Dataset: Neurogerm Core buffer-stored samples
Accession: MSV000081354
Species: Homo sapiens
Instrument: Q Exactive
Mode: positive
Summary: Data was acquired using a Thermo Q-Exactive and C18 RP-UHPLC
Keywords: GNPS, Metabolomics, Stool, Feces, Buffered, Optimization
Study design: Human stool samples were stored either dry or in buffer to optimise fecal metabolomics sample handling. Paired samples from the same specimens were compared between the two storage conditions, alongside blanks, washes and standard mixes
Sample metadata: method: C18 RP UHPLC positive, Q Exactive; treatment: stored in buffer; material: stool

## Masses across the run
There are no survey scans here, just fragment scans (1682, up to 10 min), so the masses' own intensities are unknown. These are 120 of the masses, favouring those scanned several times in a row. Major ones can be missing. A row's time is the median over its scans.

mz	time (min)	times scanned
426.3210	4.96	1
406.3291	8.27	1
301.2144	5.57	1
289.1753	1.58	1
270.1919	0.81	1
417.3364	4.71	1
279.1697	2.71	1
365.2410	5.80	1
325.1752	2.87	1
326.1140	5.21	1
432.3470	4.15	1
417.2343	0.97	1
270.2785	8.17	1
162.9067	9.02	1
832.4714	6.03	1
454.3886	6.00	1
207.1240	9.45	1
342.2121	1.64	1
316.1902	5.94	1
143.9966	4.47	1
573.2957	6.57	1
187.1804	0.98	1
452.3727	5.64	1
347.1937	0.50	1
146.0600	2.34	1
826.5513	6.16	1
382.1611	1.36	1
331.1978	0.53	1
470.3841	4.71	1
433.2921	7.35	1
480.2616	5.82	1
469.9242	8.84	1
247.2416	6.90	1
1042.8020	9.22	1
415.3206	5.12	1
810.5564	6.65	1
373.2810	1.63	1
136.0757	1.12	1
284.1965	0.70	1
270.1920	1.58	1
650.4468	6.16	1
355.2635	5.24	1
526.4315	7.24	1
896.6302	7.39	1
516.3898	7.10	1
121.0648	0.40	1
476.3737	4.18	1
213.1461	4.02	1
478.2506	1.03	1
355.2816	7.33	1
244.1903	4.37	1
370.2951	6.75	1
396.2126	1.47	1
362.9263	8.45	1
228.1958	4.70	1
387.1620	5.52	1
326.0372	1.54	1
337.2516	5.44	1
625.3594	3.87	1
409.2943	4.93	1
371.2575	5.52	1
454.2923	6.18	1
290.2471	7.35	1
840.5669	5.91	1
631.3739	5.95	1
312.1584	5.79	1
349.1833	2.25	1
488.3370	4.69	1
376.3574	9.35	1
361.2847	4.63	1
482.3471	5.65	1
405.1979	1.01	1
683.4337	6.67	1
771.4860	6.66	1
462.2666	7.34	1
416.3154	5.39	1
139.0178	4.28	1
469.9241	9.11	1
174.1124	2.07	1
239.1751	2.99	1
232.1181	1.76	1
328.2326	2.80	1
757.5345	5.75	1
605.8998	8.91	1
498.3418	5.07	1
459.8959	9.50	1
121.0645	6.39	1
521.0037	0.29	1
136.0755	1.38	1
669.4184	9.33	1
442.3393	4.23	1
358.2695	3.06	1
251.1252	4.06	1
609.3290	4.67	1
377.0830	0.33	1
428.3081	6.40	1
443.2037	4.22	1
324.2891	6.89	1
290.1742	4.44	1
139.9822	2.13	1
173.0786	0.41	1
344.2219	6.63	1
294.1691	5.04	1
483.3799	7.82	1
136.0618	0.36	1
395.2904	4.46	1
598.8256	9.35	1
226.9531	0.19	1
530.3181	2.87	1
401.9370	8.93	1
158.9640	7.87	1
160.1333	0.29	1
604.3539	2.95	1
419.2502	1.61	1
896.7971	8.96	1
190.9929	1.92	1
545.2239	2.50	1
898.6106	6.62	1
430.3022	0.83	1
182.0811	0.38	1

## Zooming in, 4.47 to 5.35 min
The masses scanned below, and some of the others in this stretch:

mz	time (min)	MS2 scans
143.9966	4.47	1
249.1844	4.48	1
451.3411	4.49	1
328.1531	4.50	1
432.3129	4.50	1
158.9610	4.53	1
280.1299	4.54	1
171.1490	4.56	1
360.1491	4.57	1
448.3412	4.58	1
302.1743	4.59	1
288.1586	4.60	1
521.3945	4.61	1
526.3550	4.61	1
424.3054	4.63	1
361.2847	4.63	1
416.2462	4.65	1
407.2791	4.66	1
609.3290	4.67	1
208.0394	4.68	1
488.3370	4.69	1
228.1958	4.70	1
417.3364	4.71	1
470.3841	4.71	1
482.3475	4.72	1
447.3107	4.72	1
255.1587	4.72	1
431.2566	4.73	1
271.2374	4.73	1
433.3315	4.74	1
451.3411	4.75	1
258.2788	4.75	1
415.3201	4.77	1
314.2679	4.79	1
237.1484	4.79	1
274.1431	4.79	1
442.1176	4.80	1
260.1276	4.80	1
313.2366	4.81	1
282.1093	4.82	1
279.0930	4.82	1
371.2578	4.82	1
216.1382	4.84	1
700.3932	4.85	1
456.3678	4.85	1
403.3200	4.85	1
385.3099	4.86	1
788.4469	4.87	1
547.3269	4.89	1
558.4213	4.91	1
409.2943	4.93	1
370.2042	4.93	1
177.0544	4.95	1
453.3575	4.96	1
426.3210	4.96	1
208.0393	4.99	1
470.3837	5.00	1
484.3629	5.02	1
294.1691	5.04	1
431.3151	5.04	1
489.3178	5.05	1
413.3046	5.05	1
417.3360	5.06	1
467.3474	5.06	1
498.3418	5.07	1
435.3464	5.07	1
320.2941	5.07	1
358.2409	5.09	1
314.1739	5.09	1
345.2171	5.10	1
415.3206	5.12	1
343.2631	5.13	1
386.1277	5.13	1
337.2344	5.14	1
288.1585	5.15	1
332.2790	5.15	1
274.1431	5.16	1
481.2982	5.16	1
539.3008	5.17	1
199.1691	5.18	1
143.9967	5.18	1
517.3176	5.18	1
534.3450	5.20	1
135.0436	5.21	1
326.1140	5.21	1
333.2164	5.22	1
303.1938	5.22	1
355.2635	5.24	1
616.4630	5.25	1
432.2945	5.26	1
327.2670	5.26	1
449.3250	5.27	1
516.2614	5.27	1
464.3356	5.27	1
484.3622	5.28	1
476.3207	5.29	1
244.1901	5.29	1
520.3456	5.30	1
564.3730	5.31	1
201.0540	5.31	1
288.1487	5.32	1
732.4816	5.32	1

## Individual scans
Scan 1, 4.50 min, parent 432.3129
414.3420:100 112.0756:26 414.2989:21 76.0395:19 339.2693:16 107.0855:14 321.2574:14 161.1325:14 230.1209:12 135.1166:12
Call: Low-mass fragments fit 161.1325 C12H17+, 135.1166 C10H15+, 112.0756 C6H10NO+, 107.0855 C8H11+, 76.0395 C2H6NO2+. No formula scored well. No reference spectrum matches.

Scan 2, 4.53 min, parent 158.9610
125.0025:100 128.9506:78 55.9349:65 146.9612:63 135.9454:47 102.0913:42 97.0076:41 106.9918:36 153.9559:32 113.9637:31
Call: Likely inorganic or metal-containing ion. Estimated probability 0.80.

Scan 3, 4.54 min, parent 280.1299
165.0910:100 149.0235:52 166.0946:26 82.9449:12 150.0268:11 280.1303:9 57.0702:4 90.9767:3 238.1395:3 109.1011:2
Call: Candidate ion formulas, none certain: C11H23NO5P+ 0.17. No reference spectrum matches.

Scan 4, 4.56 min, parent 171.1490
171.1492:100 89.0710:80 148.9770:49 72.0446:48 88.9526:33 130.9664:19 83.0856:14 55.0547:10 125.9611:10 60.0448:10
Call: Ion formula C9H19N2O+; adduct and structure open. Estimated probability 0.96.
Fragment ions:
- m/z 171.1492 precursor
- m/z 89.0710 C3H9N2O+ loss of C6H10
- m/z 83.0856 C6H11+ loss of C3H8N2O
- m/z 72.0446 C3H6NO+ loss of C6H13N
- m/z 60.0448 C2H6NO+
- m/z 55.0547 C4H7+
Chance of each structure for C9H18N2O [M+H]+:
- 0.37 3-Cyclohexyl-1,1-dimethylurea, CN(C)C(=O)NC1CCCCC1
- 0.63 other

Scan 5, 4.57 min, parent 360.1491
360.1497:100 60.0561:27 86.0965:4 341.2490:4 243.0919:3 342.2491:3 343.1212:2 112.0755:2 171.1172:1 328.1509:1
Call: Low-mass fragments fit 86.0965 C5H12N+. No formula scored well. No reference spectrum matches.

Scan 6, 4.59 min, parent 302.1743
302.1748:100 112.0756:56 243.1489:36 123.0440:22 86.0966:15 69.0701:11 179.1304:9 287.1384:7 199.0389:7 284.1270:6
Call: Likely formula C18H23NO3 ([M+H]+, ion C18H24NO3+). Estimated probability 0.83.
Fragment ions:
- m/z 302.1748 precursor
- m/z 179.1304 C11H17NO+•
- m/z 123.0440 C7H7O2+
- m/z 112.0756 C6H10NO+
- m/z 86.0966 C5H12N+
- m/z 69.0701 C5H9+
Chance of each structure for C18H23NO3 [M+H]+:
- 0.17 O=C(C=CC=CCCc1ccc(O)c(O)c1)N1CCCCC1 (in silico)
- 0.83 other

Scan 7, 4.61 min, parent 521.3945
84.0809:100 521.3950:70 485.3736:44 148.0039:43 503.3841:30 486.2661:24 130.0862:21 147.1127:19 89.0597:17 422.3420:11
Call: Likely formula C30H52N2O5 ([M+H]+, ion C30H53N2O5+). Estimated probability 0.91. Likely class: Steroids and steroid derivatives.
Fragment ions:
- m/z 521.3950 precursor
- m/z 503.3841 C30H51N2O4+ loss of H2O
- m/z 485.3736 C30H49N2O3+ loss of 2 H2O
- m/z 422.3420 C29H44NO+
- m/z 147.1127 C6H15N2O2+
- m/z 130.0862 C6H12NO2+
- m/z 84.0809 C5H10N+
Chance of each structure for C30H52N2O5 [M+H]+:
- 0.05 Lys-CDCA, CC(CCC(=O)NC(CCCCN)C(=O)O)C1CCC2C3C(O)CC4CC(O)CCC4(C)C3CCC12C
- 0.04 CC(CCC(=O)NCCCCC(N)C(=O)O)C1CCC2C3C(O)CC4CC(O)CCC4(C)C3CCC12C (in silico)
- 0.04 CC(CCC(=O)NCCCCC(N)C(=O)O)C1CCC2C3CCC4CC(O)CCC4(C)C3CC(O)C12C
- 0.04 CC(CCC(=O)NCCCCC(N)C(=O)O)C1CCC2C3CC(O)C4CC(O)CCC4(C)C3CCC12C (in silico)
- 0.83 other

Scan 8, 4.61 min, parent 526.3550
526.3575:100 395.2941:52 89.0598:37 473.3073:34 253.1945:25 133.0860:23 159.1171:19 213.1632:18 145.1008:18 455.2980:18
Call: Tentative composition C29H52NO5S+. Estimated probability 0.57. Likely class: Steroids and steroid derivatives.
Fragment ions:
- m/z 526.3575 precursor
- m/z 473.3073 C29H45O3S+ loss of 2 H2O + NH3
- m/z 455.2980 C29H43O2S+
- m/z 395.2941 C27H39O2+
- m/z 253.1945 C19H25+
- m/z 213.1632 C16H21+
- m/z 159.1171 C12H15+
- m/z 145.1008 C11H13+

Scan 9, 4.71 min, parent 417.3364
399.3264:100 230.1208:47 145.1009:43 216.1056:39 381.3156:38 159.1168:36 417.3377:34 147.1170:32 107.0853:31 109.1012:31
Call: Likely formula C27H48O5 ([M+H-2H2O]+, ion C27H45O3+). Estimated probability 0.86.
Fragment ions:
- m/z 417.3377 precursor
- m/z 399.3264 C27H43O2+ loss of H2O
- m/z 381.3156 C27H41O+ loss of 2 H2O
- m/z 159.1168 C12H15+
- m/z 147.1170 C11H15+
- m/z 145.1009 C11H13+
- m/z 109.1012 C8H13+
- m/z 107.0853 C8H11+
Chance of each structure for C27H48O5 [M+H-2H2O]+:
- 0.06 CC(CO)CC(O)CC(C)C1CCC2C3C(O)CC4CC(O)CCC4(C)C3CC(O)C12C
- 0.05 Latimerol, CC(CCCC(CO)CO)C1CCC2C3C(O)CC4CC(O)CCC4(C)C3CC(O)C12C
- 0.04 5beta-Bufol, CC(CCCC(C)(O)CO)C1CCC2C3C(O)CC4CC(O)CCC4(C)C3CC(O)C12C
- 0.85 other

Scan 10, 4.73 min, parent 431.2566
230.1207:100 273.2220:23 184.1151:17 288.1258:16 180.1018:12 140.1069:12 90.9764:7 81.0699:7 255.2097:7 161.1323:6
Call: Candidate ion formulas, none certain: C21H39N2O5S+ 0.56. If right, neutral C21H38N2O5S, [M+H]+. Under C21H39N2O5S+: fragments: 288.1258 C13H22NO4S+, 273.2220 C19H29O+, 255.2097 C19H27+, 230.1207 C11H20NO2S+, 184.1151 C10H18NS+, 180.1018 C10H14NO2+, 161.1323 C12H17+, 140.1069 C8H14NO+, 81.0699 C6H9+. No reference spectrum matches.

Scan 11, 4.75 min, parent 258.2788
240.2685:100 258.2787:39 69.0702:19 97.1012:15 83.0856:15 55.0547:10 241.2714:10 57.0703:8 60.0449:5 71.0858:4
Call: Likely formula C16H35NO ([M+H]+, ion C16H36NO+). Estimated probability 0.99.
Fragment ions:
- m/z 258.2787 precursor
- m/z 240.2685 C16H34N+ loss of H2O
- m/z 97.1012 C7H13+
- m/z 83.0856 C6H11+
- m/z 71.0858 C5H11+
- m/z 69.0702 C5H9+
- m/z 60.0449 C2H6NO+
- m/z 57.0703 C4H9+
- m/z 55.0547 C4H7+
Chance of each structure for C16H35NO [M+H]+:
- 0.22 1-aminohexadecan-2-ol, CCCCCCCCCCCCCCC(O)CN
- 0.03 CCCCCCCCCCCCC(O)CCCN (in silico)
- 0.75 other

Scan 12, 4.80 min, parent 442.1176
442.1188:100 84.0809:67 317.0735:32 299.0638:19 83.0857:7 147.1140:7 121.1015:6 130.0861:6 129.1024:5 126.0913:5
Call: Tentatively Dolutegravir, CC1CCOC2Cn3cc(C(=O)NCc4ccc(F)cc4F)c(=O)c(O)c3C(=O)N12 or a related isomer (C20H19F2N3O5, [M+Na]+). Estimated probability 0.55.
Fragment ions:
- m/z 442.1188 precursor
- m/z 130.0861 C6H12NO2+
- m/z 129.1024 C6H13N2O+
- m/z 126.0913 C7H12NO+
- m/z 84.0809 C5H10N+
- m/z 83.0857 C6H11+
Chance of each structure for C20H19F2N3O5 [M+Na]+:
- 0.33 Dolutegravir, CC1CCOC2Cn3cc(C(=O)NCc4ccc(F)cc4F)c(=O)c(O)c3C(=O)N12
- 0.67 other

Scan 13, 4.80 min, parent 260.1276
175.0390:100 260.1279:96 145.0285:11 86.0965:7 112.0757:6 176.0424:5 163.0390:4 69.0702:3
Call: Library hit: Ilepcimide; C15H17NO3; [M+H]+; O=C(C=Cc1ccc2c(c1)OCO2)N1CCCCC1.
Fragment ions:
- m/z 260.1279 precursor
- m/z 175.0390 C10H7O3+ (piece *C(=O)C=Cc1ccc2c(c1)OCO2)
- m/z 163.0390 C9H7O3+ caffeoyl acylium
- m/z 145.0285 C9H5O2+
- m/z 112.0757 C6H10NO+ (piece *C(=O)N1CCCCC1)
- m/z 86.0965 C5H12N+ (piece *N1CCCCC1)
- m/z 69.0702 C5H9+

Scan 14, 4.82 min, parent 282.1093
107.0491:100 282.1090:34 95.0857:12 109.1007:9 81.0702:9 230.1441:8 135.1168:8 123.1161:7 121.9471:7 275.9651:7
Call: Comes out with scan 13, and the two masses fit one molecule, C15H17NO3, as [M+H]+ there and [M+Na]+ here. [M+Na]+ of C15H17NO3, probably Ilepcimide, O=C(C=Cc1ccc2c(c1)OCO2)N1CCCCC1. Estimated probability 0.88. Likely class: Benzodioxoles. Another ion of the same compound would help confirm this.
Fragment ions:
- m/z 282.1090 precursor
- m/z 135.1168 C10H15+
- m/z 123.1161 C9H15+
- m/z 109.1007 C8H13+
- m/z 107.0491 C7H7O+
- m/z 95.0857 C7H11+
- m/z 81.0702 C6H9+

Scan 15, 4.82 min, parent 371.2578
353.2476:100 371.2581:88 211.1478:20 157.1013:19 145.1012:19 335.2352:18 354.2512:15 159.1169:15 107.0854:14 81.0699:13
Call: Ion formula C24H35O3+; adduct and structure open. Estimated probability 1.00.
Fragment ions:
- m/z 371.2581 precursor
- m/z 353.2476 C24H33O2+ loss of H2O
- m/z 211.1478 C16H19+
- m/z 159.1169 C12H15+
- m/z 157.1013 C12H13+
- m/z 145.1012 C11H13+
- m/z 107.0854 C8H11+
- m/z 81.0699 C6H9+

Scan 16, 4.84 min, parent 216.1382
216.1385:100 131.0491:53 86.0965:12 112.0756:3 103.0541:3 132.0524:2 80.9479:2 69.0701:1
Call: [M+H]+ of C14H17NO; best candidate, uncertain: N-Cinnamoylpiperidine, O=C(C=Cc1ccccc1)N1CCCCC1. Estimated probability 0.54. Likely class: Cinnamic acids and derivatives.
Fragment ions:
- m/z 216.1385 precursor
- m/z 131.0491 C9H7O+ loss of C5H11N
- m/z 112.0756 C6H10NO+
- m/z 103.0541 C8H7+
- m/z 86.0965 C5H12N+
Chance of each structure for C14H17NO [M+H]+:
- 0.54 N-Cinnamoylpiperidine, O=C(C=Cc1ccccc1)N1CCCCC1
- 0.46 other

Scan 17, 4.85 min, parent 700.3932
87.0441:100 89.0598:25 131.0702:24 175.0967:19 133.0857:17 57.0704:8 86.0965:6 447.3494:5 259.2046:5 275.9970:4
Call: Low-mass fragments fit 131.0702 C6H11O3+, 89.0598 C4H9O2+, 87.0441 C4H7O2+, 86.0965 C5H12N+, 57.0704 C4H9+. No formula scored well. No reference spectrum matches.

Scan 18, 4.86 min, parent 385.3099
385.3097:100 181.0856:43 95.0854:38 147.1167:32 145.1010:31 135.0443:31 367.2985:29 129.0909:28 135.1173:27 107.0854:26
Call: Ion formula C26H41O2+; adduct and structure open. Estimated probability 1.00.
Fragment ions:
- m/z 385.3097 precursor
- m/z 367.2985 C26H39O+ loss of H2O
- m/z 147.1167 C11H15+
- m/z 145.1010 C11H13+
- m/z 135.1173 C10H15+
- m/z 135.0443 C8H7O2+
- m/z 129.0909 C7H13O2+
- m/z 107.0854 C8H11+
- m/z 95.0854 C7H11+

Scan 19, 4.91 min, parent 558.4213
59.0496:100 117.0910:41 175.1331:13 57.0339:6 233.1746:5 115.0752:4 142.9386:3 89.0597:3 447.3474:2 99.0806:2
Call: [M+NH4]+ of C27H56O10: PPG (9), CC(O)COC(C)COC(C)COC(C)COC(C)COC(C)COC(C)COC(C)COC(C)CO. Estimated probability 0.97. Likely class: Organooxygen compounds.
Fragment ions:
- m/z 233.1746 C12H25O4+
- m/z 175.1331 C9H19O3+
- m/z 117.0910 C6H13O2+
- m/z 115.0752 C6H11O2+
- m/z 59.0496 C3H7O+
- m/z 57.0339 C3H5O+
Chance of each structure for C27H56O10 [M+NH4]+:
- 0.97 PPG (9), CC(O)COC(C)COC(C)COC(C)COC(C)COC(C)COC(C)COC(C)COC(C)CO
- 0.03 other

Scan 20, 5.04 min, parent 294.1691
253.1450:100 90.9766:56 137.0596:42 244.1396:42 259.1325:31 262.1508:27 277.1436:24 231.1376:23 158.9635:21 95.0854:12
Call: Tentative composition C16H24NO4+.

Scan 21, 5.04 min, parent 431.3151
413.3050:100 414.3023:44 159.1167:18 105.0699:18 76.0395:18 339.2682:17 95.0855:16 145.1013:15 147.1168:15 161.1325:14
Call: Likely formula C27H46O6 ([M+H-2H2O]+, ion C27H43O4+). Estimated probability 0.70. Likely class: Steroids and steroid derivatives.
Fragment ions:
- m/z 413.3050 C27H41O3+ loss of H2O
- m/z 339.2682 C24H35O+ loss of C3H8O3
- m/z 161.1325 C12H17+
- m/z 159.1167 C12H15+
- m/z 147.1168 C11H15+
- m/z 145.1013 C11H13+
- m/z 105.0699 C8H9+
- m/z 95.0855 C7H11+
Chance of each structure:
- 0.12 CC(CCCC(C)(O)C(=O)O)C1CCC2C3C(O)CC4CC(O)CCC4(C)C3CC(O)C12C as [M+H-2H2O]+
- 0.04 CC(=CCCC(C)C1CCC2C3C(O)CC4CC(O)CCC4(C)C3CC(O)C12C)C(=O)O as [M+H-H2O]+
- 0.03 CC(CCC(O)C(C)C(=O)O)C1CCC2C3C(O)CC4CC(O)CCC4(C)C3CC(O)C12C as [M+H-2H2O]+
- 0.81 other

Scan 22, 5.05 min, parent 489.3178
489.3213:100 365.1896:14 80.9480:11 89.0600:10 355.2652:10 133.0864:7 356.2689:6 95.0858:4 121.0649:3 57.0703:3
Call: Likely formula C27H46O6 ([M+Na]+, ion C27H46NaO6+). Another ion of the same compound would help confirm this. Estimated probability 0.88.
Fragment ions:
- m/z 489.3213 precursor
- m/z 356.2689 C22H37NaO2+•
- m/z 121.0649 C8H9O+
- m/z 95.0858 C7H11+
- m/z 57.0703 C4H9+

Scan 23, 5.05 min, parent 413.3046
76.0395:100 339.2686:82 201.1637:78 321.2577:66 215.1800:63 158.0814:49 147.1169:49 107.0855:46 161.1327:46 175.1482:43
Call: Tentative composition C27H41O3+. Estimated probability 0.53.
Fragment ions:
- m/z 339.2686 C24H35O+ loss of C3H6O2
- m/z 321.2577 C24H33+ loss of C3H8O3
- m/z 215.1800 C16H23+
- m/z 201.1637 C15H21+
- m/z 175.1482 C13H19+
- m/z 161.1327 C12H17+
- m/z 147.1169 C11H15+
- m/z 107.0855 C8H11+
Chance of each structure for C27H44O5 [M+H-2H2O]+:
- 0.10 CC(CCC(=O)OCC(O)CO)C1CCC2C3CC=C4CC(O)CCC4(C)C3CCC12C (in silico)
- 0.04 COC(=O)COC(=O)CCC(C)C1CCC2C3CCC4CC(O)CCC4(C)C3CCC12C
- 0.86 other

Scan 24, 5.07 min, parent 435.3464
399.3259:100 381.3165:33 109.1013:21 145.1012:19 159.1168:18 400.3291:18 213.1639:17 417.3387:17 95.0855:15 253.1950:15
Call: Likely Latimerol, CC(CCCC(CO)CO)C1CCC2C3C(O)CC4CC(O)CCC4(C)C3CC(O)C12C or a close isomer (C27H48O5, [M+H-H2O]+). Estimated probability 0.83.
Fragment ions:
- m/z 399.3259 C27H43O2+ loss of 2 H2O
- m/z 381.3165 C27H41O+ loss of 3 H2O
- m/z 213.1639 C16H21+
- m/z 159.1168 C12H15+
- m/z 145.1012 C11H13+
- m/z 109.1013 C8H13+
- m/z 95.0855 C7H11+

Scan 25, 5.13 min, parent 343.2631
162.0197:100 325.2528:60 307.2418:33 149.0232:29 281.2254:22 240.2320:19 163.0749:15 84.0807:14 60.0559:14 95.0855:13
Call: Losses from the precursor: H2O to 325.2528, 2 H2O to 307.2418. Low-mass fragments fit 95.0855 C7H11+, 84.0807 C5H10N+. No formula scored well. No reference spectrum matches.

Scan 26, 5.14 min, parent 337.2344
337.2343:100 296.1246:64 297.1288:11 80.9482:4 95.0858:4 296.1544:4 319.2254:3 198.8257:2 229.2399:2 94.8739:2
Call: Tentative composition C18H34NaO4+. Another ion of the same compound would help confirm this.

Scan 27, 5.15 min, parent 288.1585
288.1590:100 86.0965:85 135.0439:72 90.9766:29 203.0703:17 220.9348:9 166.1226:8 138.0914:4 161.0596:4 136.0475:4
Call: [M+H]+ of C17H21NO3, probably Piperanine, O=C(C=CCCc1ccc2c(c1)OCO2)N1CCCCC1. Estimated probability 0.84.
Fragment ions:
- m/z 288.1590 precursor
- m/z 203.0703 C12H11O3+ (piece *C(=O)C=CCCc1ccc2c(c1)OCO2)
- m/z 166.1226 C10H16NO+ (piece *CCC=CC(=O)N1CCCCC1)
- m/z 161.0596 C10H9O2+
- m/z 138.0914 C8H12NO+ (piece *C=CC(=O)N1CCCCC1)
- m/z 135.0439 C8H7O2+ methylenedioxybenzyl or methoxybenzoyl
- m/z 86.0965 C5H12N+ (piece *N1CCCCC1)
Chance of each structure for C17H21NO3 [M+H]+:
- 0.84 Piperanine, O=C(C=CCCc1ccc2c(c1)OCO2)N1CCCCC1
- 0.16 other

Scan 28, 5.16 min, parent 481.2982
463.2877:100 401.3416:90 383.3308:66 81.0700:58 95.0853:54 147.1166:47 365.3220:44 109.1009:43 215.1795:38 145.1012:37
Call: Likely formula C27H48O7S ([M+H-2H2O]+, ion C27H45O5S+). Estimated probability 0.92. Likely class: Steroids and steroid derivatives.
Fragment ions:
- m/z 463.2877 C27H43O4S+ loss of H2O
- m/z 401.3416 C27H45O2+ loss of SO3
- m/z 383.3308 C27H43O+ loss of H2O4S
- m/z 365.3220 C24H45S+
- m/z 215.1795 C16H23+
- m/z 147.1166 C11H15+
- m/z 145.1012 C11H13+
- m/z 109.1009 C8H13+
- m/z 95.0853 C7H11+
- m/z 81.0700 C6H9+
Chance of each structure for C27H48O7S [M+H-2H2O]+:
- 0.10 CC(CCCC(C)C1CCC2C3C(O)CC4CC(O)CCC4(C)C3CC(O)C12C)COS(=O)(=O)O (in silico)
- 0.90 other

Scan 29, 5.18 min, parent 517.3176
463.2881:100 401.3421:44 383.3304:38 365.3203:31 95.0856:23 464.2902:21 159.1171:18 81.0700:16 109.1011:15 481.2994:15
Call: Comes out with scan 28, and together they fit one molecule, C27H48O7S, as [M+H-2H2O]+ there and [M+H]+ here. So this ion is probably C27H49O7S+.
Fragment ions:
- m/z 481.2994 C27H45O5S+ loss of 2 H2O
- m/z 463.2881 C27H43O4S+ loss of 3 H2O
- m/z 159.1171 C12H15+
- m/z 109.1011 C8H13+
- m/z 95.0856 C7H11+
- m/z 81.0700 C6H9+
Chance of each structure for C27H48O7S [M+H]+:
- 0.13 CC(CCCC(C)C1CCC2C3C(O)CC4CC(O)CCC4(C)C3CC(O)C12C)COS(=O)(=O)O (in silico)
- 0.87 other

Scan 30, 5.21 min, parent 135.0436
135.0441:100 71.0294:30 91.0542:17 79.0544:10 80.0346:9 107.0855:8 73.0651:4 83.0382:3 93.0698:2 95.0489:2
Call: Ion formula C8H7O2+; adduct and structure open. May be an in-source fragment.

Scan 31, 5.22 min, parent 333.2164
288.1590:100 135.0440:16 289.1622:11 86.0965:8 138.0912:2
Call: Tentative composition C19H29N2O3+. Estimated probability 0.73.
Fragment ions:
- m/z 288.1590 C17H22NO3+ loss of C2H7N
- m/z 135.0440 C8H7O2+
- m/z 86.0965 C5H12N+

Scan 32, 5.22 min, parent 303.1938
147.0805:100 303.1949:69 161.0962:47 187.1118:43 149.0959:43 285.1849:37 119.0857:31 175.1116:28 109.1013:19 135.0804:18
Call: Ion formula C19H27O3+; adduct and structure open. Estimated probability 1.00.
Fragment ions:
- m/z 303.1949 precursor
- m/z 285.1849 C19H25O2+ loss of H2O
- m/z 187.1118 C13H15O+
- m/z 175.1116 C12H15O+
- m/z 161.0962 C11H13O+
- m/z 149.0959 C10H13O+
- m/z 147.0805 C10H11O+
- m/z 135.0804 C9H11O+
- m/z 119.0857 C9H11+
- m/z 109.1013 C8H13+

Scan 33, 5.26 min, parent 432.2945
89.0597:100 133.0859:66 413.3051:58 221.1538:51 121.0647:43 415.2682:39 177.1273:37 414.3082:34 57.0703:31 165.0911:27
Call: Likely formula C22H38O7 ([M+NH4]+, ion C22H42NO7+). Estimated probability 0.98.
Fragment ions:
- m/z 415.2682 C22H39O7+ loss of NH3
- m/z 221.1538 C14H21O2+
- m/z 177.1273 C12H17O+
- m/z 165.0911 C10H13O2+
- m/z 133.0859 C6H13O3+
- m/z 121.0647 C8H9O+
- m/z 89.0597 C4H9O2+
- m/z 57.0703 C4H9+
Chance of each structure for C22H38O7 [M+NH4]+:
- 0.20 CC(C)(C)c1ccc(OCCOCCOCCOCCOCCOCCO)cc1 (in silico)
- 0.80 other

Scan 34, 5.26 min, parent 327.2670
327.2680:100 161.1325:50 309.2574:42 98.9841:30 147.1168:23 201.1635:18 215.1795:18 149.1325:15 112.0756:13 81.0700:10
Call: Ion formula C23H35O+; adduct and structure open. Estimated probability 0.91.
Fragment ions:
- m/z 327.2680 precursor
- m/z 309.2574 C23H33+ loss of H2O
- m/z 215.1795 C16H23+
- m/z 201.1635 C15H21+
- m/z 161.1325 C12H17+
- m/z 149.1325 C11H17+
- m/z 147.1168 C11H15+
- m/z 81.0700 C6H9+

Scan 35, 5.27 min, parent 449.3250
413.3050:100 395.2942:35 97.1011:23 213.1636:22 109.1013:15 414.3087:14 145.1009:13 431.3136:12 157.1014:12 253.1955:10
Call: Ion formula C27H45O5+; adduct and structure open. Estimated probability 0.99.
Fragment ions:
- m/z 431.3136 C27H43O4+ loss of H2O
- m/z 413.3050 C27H41O3+ loss of 2 H2O
- m/z 395.2942 C27H39O2+ loss of 3 H2O
- m/z 213.1636 C16H21+
- m/z 157.1014 C12H13+
- m/z 145.1009 C11H13+
- m/z 109.1013 C8H13+
- m/z 97.1011 C7H13+

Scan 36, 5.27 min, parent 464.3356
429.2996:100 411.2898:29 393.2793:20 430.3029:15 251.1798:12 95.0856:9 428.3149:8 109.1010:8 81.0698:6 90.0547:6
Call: Likely formula C27H42O5 ([M+NH4]+, ion C27H46NO5+). Estimated probability 0.72. Likely class: Steroids and steroid derivatives.
Fragment ions:
- m/z 429.2996 C27H41O4+ loss of H2O + NH3
- m/z 428.3149 C27H42NO3+ loss of 2 H2O
- m/z 411.2898 C27H39O3+ loss of 2 H2O + NH3
- m/z 393.2793 C27H37O2+
- m/z 251.1798 C19H23+
- m/z 109.1010 C8H13+
- m/z 95.0856 C7H11+
- m/z 81.0698 C6H9+

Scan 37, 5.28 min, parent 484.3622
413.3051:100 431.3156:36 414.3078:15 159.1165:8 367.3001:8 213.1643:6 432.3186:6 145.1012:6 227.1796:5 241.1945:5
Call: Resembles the [M+NH4]+ spectrum of trihydroxycholestanoic acid (CC(CCCC(C)C1CCC2C3C(O)CC4CC(O)CCC4(C)C3CC(O)C12C)C(=O)O, m/z 468.3684); the precursor differs by +O. That gives C27H46O6 ([M+NH4]+). Likely change: an extra oxygen (hydroxylated or oxidized form). The link is tentative.
Fragment ions:
- m/z 431.3156 C27H43O4+ loss of 2 H2O + NH3
- m/z 413.3051 C27H41O3+
- m/z 241.1945 C18H25+
- m/z 227.1796 C17H23+
- m/z 213.1643 C16H21+
- m/z 159.1165 C12H15+
- m/z 145.1012 C11H13+

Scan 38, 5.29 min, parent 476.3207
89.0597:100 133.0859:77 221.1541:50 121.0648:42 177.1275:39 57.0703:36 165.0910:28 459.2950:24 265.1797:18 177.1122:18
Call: Likely formula C24H42O8 ([M+NH4]+, ion C24H46NO8+). Estimated probability 0.98.
Fragment ions:
- m/z 459.2950 C24H43O8+ loss of NH3
- m/z 221.1541 C14H21O2+
- m/z 177.1275 C12H17O+
- m/z 177.1122 C8H17O4+
- m/z 165.0910 C10H13O2+
- m/z 133.0859 C6H13O3+
- m/z 121.0648 C8H9O+
- m/z 89.0597 C4H9O2+
- m/z 57.0703 C4H9+
Chance of each structure for C24H42O8 [M+NH4]+:
- 0.12 CC(C)(C)c1ccc(OCCOCCOCCOCCOCCOCCOCCO)cc1 (in silico)
- 0.03 CCC(C)c1ccc(OCCOCCOCCOCCOCCOCCOCCO)cc1 (in silico)
- 0.85 other

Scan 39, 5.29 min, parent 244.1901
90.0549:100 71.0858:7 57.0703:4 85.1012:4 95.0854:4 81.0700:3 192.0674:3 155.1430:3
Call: Likely formula C13H25NO3 ([M+H]+, ion C13H26NO3+). Estimated probability 0.99.
Fragment ions:
- m/z 90.0549 C3H8NO2+
- m/z 85.1012 C6H13+
- m/z 71.0858 C5H11+
- m/z 57.0703 C4H9+
Chance of each structure for C13H25NO3 [M+H]+:
- 0.24 Ala-C10:0, CCCCCCCCCC(=O)NC(C)C(=O)O
- 0.76 other

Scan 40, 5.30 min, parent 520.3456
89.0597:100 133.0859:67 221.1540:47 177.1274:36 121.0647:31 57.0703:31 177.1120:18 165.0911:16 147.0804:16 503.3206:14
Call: Likely formula C26H46O9 ([M+NH4]+, ion C26H50NO9+). Estimated probability 0.99.
Fragment ions:
- m/z 503.3206 C26H47O9+ loss of NH3
- m/z 221.1540 C14H21O2+
- m/z 177.1274 C12H17O+
- m/z 177.1120 C8H17O4+
- m/z 165.0911 C10H13O2+
- m/z 147.0804 C10H11O+
- m/z 133.0859 C6H13O3+
- m/z 121.0647 C8H9O+
- m/z 89.0597 C4H9O2+
- m/z 57.0703 C4H9+

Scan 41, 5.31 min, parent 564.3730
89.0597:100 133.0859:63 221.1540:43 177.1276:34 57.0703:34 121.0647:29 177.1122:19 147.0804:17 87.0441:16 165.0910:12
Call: Likely formula C28H50O10 ([M+NH4]+, ion C28H54NO10+). Estimated probability 0.98. Likely class: Benzene and substituted derivatives.
Fragment ions:
- m/z 221.1540 C14H21O2+
- m/z 177.1276 C12H17O+
- m/z 177.1122 C8H17O4+
- m/z 165.0910 C10H13O2+
- m/z 147.0804 C10H11O+
- m/z 133.0859 C6H13O3+
- m/z 121.0647 C8H9O+
- m/z 89.0597 C4H9O2+
- m/z 87.0441 C4H7O2+
- m/z 57.0703 C4H9+
Chance of each structure for C28H50O10 [M+NH4]+:
- 0.14 CC(C)(C)c1ccc(OCCOCCOCCOCCOCCOCCOCCOCCOCCO)cc1 (in silico)
- 0.86 other

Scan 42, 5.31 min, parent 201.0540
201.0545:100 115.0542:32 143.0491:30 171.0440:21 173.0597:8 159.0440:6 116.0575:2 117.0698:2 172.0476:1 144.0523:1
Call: Ion formula C12H9O3+; adduct and structure open. Estimated probability 1.00.
Fragment ions:
- m/z 201.0545 precursor
- m/z 173.0597 C11H9O2+ loss of CO
- m/z 171.0440 C11H7O2+ loss of CH2O
- m/z 159.0440 C10H7O2+ loss of C2H2O
- m/z 143.0491 C10H7O+ loss of C2H2O2
- m/z 117.0698 C9H9+ loss of C3O3
- m/z 115.0542 C9H7+ loss of C3H2O3

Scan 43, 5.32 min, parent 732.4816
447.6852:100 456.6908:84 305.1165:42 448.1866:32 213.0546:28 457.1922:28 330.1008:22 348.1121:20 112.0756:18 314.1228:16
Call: Low-mass fragments fit 112.0756 C6H10NO+. No formula scored well. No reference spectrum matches.

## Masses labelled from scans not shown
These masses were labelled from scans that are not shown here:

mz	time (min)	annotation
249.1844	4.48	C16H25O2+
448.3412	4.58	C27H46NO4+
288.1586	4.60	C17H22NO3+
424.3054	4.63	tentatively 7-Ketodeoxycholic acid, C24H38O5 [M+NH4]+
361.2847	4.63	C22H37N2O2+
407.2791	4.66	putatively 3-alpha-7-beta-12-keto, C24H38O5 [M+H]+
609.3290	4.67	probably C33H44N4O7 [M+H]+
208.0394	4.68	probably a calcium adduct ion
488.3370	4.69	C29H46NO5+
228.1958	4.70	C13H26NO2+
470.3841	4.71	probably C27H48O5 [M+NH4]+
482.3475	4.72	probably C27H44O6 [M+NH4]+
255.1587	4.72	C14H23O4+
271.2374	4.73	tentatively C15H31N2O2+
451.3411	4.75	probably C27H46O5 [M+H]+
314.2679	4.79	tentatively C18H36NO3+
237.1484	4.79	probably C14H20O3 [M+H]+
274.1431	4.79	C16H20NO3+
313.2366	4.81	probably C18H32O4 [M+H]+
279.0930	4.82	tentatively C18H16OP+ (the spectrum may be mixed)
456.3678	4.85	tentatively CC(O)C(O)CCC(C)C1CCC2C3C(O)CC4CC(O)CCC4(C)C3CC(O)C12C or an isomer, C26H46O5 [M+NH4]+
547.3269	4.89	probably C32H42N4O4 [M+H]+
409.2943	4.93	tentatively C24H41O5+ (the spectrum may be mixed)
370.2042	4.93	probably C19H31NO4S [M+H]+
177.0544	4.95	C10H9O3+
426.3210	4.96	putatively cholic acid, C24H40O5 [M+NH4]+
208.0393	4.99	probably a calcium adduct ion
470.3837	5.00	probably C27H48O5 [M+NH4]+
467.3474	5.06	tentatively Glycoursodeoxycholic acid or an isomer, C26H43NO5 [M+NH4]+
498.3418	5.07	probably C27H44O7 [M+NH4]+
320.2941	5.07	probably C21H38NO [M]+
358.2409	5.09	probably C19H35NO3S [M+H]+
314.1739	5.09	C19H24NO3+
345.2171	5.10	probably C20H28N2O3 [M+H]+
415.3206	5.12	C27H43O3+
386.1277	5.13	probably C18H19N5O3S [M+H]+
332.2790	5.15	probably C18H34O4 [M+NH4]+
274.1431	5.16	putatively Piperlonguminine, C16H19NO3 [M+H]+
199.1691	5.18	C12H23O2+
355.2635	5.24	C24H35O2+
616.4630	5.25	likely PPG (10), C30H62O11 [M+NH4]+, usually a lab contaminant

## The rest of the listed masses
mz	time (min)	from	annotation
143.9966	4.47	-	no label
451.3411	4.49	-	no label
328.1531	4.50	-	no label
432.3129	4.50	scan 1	no label
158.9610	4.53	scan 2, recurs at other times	probably an inorganic or metal-containing ion (perhaps background, or a peak's tail)
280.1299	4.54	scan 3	no label
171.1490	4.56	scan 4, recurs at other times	C9H19N2O+ (perhaps background, or a peak's tail)
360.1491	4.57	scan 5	no label
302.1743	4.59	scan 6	probably C18H23NO3 [M+H]+
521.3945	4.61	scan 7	probably C30H52N2O5 [M+H]+
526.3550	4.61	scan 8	tentatively C29H52NO5S+
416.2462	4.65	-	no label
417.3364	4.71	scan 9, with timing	probably [M+H-2H2O]+ of the molecule that gives 470.3841 (C27H48O5)
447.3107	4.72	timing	probably [M+H-H2O]+ of the molecule that gives 482.3475 (C27H44O6)
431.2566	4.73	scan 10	no label
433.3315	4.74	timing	probably [M+H-H2O]+ of the molecule that gives 451.3411 (C27H46O5)
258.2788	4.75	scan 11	probably C16H35NO [M+H]+
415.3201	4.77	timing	probably [M+H-2H2O]+ of the molecule that gives 451.3411 (C27H46O5)
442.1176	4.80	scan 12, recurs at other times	tentatively Dolutegravir or an isomer, C20H19F2N3O5 [M+Na]+ (perhaps background, or a peak's tail)
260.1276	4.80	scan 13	putatively Ilepcimide, C15H17NO3 [M+H]+
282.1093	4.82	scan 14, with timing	probably [M+Na]+ of the molecule that gives 260.1276 (putatively Ilepcimide)
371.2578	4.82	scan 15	C24H35O3+
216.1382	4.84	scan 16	tentatively N-Cinnamoylpiperidine, C14H17NO [M+H]+
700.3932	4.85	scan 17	no label
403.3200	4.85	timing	probably [M+H-2H2O]+ of the molecule that gives 456.3678 (C26H46O5)
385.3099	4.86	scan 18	C26H41O2+
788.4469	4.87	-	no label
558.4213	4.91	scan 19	PPG (9), C27H56O10 [M+NH4]+, usually a lab contaminant
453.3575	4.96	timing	probably [M+H]+ of the molecule that gives 470.3837 (C27H48O5)
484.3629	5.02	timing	probably [M+NH4]+ of the molecule that gives 489.3178 (C27H46O6)
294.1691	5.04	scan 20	tentatively C16H24NO4+
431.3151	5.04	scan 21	probably C27H46O6 [M+H-2H2O]+
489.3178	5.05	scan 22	probably C27H46O6 [M+Na]+
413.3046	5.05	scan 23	tentatively C27H41O3+
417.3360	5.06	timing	probably [M+H-2H2O]+ of the molecule that gives 435.3464 (likely Latimerol or an isomer)
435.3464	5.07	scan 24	likely Latimerol or an isomer, C27H48O5 [M+H-H2O]+
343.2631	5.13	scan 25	no label
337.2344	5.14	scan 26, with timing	probably [M+Na]+ of the molecule that gives 332.2790 (C18H34O4)
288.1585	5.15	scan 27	likely Piperanine, C17H21NO3 [M+H]+
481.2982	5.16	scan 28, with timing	probably [M+H-2H2O]+ of the molecule that gives 517.3176 (C27H48O7S)
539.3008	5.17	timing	probably [M+Na]+ of the molecule that gives 517.3176 (C27H48O7S)
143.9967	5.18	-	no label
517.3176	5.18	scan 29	probably C27H48O7S [M+H]+
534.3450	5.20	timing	probably [M+NH4]+ of the molecule that gives 517.3176 (C27H48O7S)
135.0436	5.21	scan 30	probably C8H7O2+
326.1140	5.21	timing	probably [M+K]+ of the molecule that gives 288.1585 (likely Piperanine)
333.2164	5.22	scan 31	tentatively C19H29N2O3+
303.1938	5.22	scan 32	C19H27O3+
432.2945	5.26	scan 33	probably C22H38O7 [M+NH4]+
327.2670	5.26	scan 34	C23H35O+
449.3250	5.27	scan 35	C27H45O5+
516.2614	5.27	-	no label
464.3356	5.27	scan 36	probably C27H42O5 [M+NH4]+
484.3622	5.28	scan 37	probably C27H46O6 [M+NH4]+
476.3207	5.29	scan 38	probably C24H42O8 [M+NH4]+
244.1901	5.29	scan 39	probably C13H25NO3 [M+H]+
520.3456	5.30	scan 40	probably C26H46O9 [M+NH4]+
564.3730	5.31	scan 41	probably C28H50O10 [M+NH4]+
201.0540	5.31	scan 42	C12H9O3+
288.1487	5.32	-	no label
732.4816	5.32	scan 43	no label

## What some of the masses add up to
- At 4.71 min, 2 masses probably come from one molecule, C27H48O5: 470.3841 [M+NH4]+ and 417.3364 [M+H-2H2O]+.
- At 4.72 min, 2 masses probably come from one molecule, C27H44O6: 482.3475 [M+NH4]+ and 447.3107 [M+H-H2O]+.
- At 4.75 min, 3 masses probably come from one molecule, C27H46O5: 451.3411 [M+H]+, 433.3315 [M+H-H2O]+ and 415.3201 [M+H-2H2O]+.
- At 4.80 min, 2 masses probably come from one molecule, putatively Ilepcimide (C15H17NO3): 260.1276 [M+H]+ and 282.1093 [M+Na]+.
- At 4.85 min, 2 masses probably come from one molecule, tentatively CC(O)C(O)CCC(C)C1CCC2C3C(O)CC4CC(O)CCC4(C)C3CC(O)C12C or an isomer (C26H46O5): 456.3678 [M+NH4]+ and 403.3200 [M+H-2H2O]+.
- At 5.00 min, 2 masses probably come from one molecule, C27H48O5: 470.3837 [M+NH4]+ and 453.3575 [M+H]+.
- At 5.05 min, 2 masses probably come from one molecule, C27H46O6: 489.3178 [M+Na]+ and 484.3629 [M+NH4]+.
- At 5.07 min, 2 masses probably come from one molecule, likely Latimerol or an isomer (C27H48O5): 435.3464 [M+H-H2O]+ and 417.3360 [M+H-2H2O]+.
- At 5.15 min, 2 masses probably come from one molecule, likely Piperanine (C17H21NO3): 288.1585 [M+H]+ and 326.1140 [M+K]+.
- At 5.15 min, 2 masses probably come from one molecule, C18H34O4: 332.2790 [M+NH4]+ and 337.2344 [M+Na]+.
- At 5.18 min, 4 masses probably come from one molecule, C27H48O7S: 517.3176 [M+H]+, 539.3008 [M+Na]+, 534.3450 [M+NH4]+ and 481.2982 [M+H-2H2O]+.